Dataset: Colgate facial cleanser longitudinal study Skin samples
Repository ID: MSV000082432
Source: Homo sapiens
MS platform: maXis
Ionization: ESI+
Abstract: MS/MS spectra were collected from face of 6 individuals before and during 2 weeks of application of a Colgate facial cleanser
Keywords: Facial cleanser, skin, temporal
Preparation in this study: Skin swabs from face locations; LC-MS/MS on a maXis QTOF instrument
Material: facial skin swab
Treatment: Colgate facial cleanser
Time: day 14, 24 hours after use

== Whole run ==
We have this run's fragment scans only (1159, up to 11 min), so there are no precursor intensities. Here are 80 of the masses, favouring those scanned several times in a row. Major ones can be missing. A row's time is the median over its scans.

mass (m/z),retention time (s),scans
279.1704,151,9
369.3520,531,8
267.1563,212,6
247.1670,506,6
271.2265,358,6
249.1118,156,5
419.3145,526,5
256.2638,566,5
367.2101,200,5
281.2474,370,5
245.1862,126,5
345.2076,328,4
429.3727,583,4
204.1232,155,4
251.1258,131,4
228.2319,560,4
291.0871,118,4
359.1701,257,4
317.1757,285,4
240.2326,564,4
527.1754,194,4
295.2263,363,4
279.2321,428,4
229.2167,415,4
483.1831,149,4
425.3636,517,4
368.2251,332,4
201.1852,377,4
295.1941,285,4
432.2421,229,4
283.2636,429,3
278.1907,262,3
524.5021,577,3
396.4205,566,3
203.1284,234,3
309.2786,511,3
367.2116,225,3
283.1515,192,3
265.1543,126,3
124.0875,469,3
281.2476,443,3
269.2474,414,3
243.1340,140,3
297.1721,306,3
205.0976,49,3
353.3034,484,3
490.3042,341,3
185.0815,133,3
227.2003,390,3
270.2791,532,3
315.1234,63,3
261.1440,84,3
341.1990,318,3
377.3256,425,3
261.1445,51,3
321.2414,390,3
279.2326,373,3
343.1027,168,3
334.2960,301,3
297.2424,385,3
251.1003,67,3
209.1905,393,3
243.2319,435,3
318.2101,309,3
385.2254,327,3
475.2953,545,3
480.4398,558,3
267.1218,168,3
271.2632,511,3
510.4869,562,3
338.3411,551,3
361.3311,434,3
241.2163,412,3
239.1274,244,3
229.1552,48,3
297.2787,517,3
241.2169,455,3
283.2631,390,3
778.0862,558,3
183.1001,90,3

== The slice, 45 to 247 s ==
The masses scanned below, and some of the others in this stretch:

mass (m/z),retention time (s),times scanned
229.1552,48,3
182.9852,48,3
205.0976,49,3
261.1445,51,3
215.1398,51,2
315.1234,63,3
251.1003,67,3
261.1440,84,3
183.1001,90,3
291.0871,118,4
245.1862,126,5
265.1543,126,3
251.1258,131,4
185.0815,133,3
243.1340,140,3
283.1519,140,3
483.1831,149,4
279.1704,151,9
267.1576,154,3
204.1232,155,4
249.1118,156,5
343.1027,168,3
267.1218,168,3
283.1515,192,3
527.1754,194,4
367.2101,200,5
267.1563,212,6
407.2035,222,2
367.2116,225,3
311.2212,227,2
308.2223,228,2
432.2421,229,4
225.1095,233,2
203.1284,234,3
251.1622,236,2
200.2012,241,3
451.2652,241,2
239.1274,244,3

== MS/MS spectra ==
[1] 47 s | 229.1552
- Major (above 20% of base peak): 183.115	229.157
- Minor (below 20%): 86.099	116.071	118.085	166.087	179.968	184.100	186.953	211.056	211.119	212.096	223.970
Low-mass fragments fit 118.085 C5H12NO2+, 116.071 C5H10NO2+.

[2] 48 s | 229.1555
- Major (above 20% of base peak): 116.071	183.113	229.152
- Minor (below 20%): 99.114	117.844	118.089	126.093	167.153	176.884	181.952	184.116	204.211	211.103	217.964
C11H21N2O3+; most likely C11H20N2O3 as [M+H]+. No structure assigned. Class: Carboxylic acids and derivatives. This scan alone may not settle the call.
Annotated peaks:
  m/z 116.071 C5H10NO2+
  m/z 167.153 C10H19N2+ (CH2O3 lost)
  m/z 183.113 C9H15N2O2+ (C2H6O lost)
  m/z 229.152 precursor

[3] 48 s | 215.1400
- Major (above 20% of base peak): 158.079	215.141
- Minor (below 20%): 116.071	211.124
Ion formula probably C10H19N2O3+. This scan alone may not settle the call.

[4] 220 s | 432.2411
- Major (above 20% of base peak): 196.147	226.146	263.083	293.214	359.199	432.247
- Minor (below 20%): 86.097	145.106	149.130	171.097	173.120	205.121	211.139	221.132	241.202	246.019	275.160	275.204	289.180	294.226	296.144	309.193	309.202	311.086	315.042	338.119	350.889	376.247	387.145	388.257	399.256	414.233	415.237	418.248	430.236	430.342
Neutral losses: H2O to 414.233. Low-mass fragments fit 86.097 C5H12N+. Commonly read as 86.097 (leucine or isoleucine immonium), though other structures fit.

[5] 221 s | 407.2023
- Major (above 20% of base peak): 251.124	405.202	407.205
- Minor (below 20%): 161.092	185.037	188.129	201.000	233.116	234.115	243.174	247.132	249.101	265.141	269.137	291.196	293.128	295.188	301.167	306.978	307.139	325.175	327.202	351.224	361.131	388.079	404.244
Ion formula probably C22H31O7+. This scan alone may not settle the call. Much of the strong signal is not assigned to this ion.

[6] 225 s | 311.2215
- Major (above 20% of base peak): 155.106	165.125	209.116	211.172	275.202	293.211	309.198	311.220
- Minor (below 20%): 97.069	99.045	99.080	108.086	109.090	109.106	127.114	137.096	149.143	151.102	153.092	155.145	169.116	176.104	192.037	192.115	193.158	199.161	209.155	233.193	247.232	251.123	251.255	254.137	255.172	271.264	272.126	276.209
C18H31O4+; most likely C18H30O4 as [M+H]+. No structure assigned.

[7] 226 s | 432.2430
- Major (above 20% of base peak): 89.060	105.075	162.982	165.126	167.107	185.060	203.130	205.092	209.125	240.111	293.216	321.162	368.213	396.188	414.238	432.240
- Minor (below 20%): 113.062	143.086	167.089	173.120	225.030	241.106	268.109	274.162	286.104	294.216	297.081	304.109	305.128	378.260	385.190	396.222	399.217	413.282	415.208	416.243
Neutral losses: 2 H2O to 396.222. Low-mass fragments fit 143.086 C11H11+, 89.060 C4H9O2+. Commonly read as 89.060 (polyethylene glycol unit), though other structures fit.

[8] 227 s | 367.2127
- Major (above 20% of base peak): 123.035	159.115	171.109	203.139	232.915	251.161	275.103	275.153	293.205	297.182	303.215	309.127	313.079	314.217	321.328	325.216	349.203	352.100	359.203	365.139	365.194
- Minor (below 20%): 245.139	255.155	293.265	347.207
Neutral losses: H2O to 349.203, HF to 347.207.

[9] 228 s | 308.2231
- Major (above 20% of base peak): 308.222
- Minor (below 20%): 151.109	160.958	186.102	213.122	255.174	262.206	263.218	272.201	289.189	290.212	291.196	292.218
Ion formula probably C18H30NO3+. This scan alone may not settle the call.

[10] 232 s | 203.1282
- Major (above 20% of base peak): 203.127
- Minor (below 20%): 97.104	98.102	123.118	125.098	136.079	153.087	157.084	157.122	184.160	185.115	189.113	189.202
Composition C10H19O4+; not identified further. This scan alone may not settle the call.

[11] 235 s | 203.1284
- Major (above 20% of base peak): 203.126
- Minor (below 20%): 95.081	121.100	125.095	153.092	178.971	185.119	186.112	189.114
Composition C10H19O4+; not identified further. This scan alone may not settle the call.

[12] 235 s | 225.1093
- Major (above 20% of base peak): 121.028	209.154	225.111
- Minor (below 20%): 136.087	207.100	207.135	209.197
Ion formula probably C10H18NaO4+. This scan alone may not settle the call.

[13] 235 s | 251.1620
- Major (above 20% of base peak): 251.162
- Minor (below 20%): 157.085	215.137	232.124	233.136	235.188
Ion formula probably C15H23O3+. This scan alone may not settle the call.

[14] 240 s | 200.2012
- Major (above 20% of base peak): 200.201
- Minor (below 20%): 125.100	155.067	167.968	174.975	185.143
Ion formula probably C12H26NO+.

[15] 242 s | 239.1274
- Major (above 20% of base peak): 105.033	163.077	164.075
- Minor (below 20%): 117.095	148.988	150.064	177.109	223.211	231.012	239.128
Composition C13H19O4+; not identified further. This scan alone may not settle the call. Much of the strong signal is not assigned to this ion.

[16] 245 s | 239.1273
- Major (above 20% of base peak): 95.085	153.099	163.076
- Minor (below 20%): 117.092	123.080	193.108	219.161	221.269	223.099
Ion formula probably C13H19O4+.
Annotated peaks:
  m/z 95.085 C7H11+
  m/z 123.080 C8H11O+
  m/z 163.076 C10H11O2+ (C3H8O2 lost)

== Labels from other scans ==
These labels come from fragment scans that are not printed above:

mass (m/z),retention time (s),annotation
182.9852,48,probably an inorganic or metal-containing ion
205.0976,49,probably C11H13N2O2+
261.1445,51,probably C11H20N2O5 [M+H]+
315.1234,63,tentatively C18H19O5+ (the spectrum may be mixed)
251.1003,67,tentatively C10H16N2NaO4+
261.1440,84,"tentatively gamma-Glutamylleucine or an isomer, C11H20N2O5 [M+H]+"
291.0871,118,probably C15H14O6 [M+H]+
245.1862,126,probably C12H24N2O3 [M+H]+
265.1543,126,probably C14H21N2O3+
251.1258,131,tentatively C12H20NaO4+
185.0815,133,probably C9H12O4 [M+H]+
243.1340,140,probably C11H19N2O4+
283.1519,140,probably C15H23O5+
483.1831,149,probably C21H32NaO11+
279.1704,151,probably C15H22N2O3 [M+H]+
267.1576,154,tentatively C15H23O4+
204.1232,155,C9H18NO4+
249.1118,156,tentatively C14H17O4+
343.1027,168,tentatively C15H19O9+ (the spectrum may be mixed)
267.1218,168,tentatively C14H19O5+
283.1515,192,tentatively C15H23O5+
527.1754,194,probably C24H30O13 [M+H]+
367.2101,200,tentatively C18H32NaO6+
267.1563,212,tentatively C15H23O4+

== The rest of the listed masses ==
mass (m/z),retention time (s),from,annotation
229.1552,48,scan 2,probably C11H20N2O3 [M+H]+
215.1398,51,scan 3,tentatively C10H19N2O3+
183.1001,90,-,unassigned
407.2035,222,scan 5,tentatively C22H31O7+ (the spectrum may be mixed)
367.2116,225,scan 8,unassigned
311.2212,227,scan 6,probably C18H30O4 [M+H]+
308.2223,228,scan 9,tentatively C18H30NO3+
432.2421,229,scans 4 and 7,unassigned
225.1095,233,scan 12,tentatively C10H18NaO4+
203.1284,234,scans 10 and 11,probably C10H19O4+
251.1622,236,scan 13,tentatively C15H23O3+
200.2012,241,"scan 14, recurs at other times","tentatively C12H26NO+ (perhaps background, or a peak's tail)"
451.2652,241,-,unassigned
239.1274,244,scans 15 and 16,probably C13H19O4+ (the spectrum may be mixed)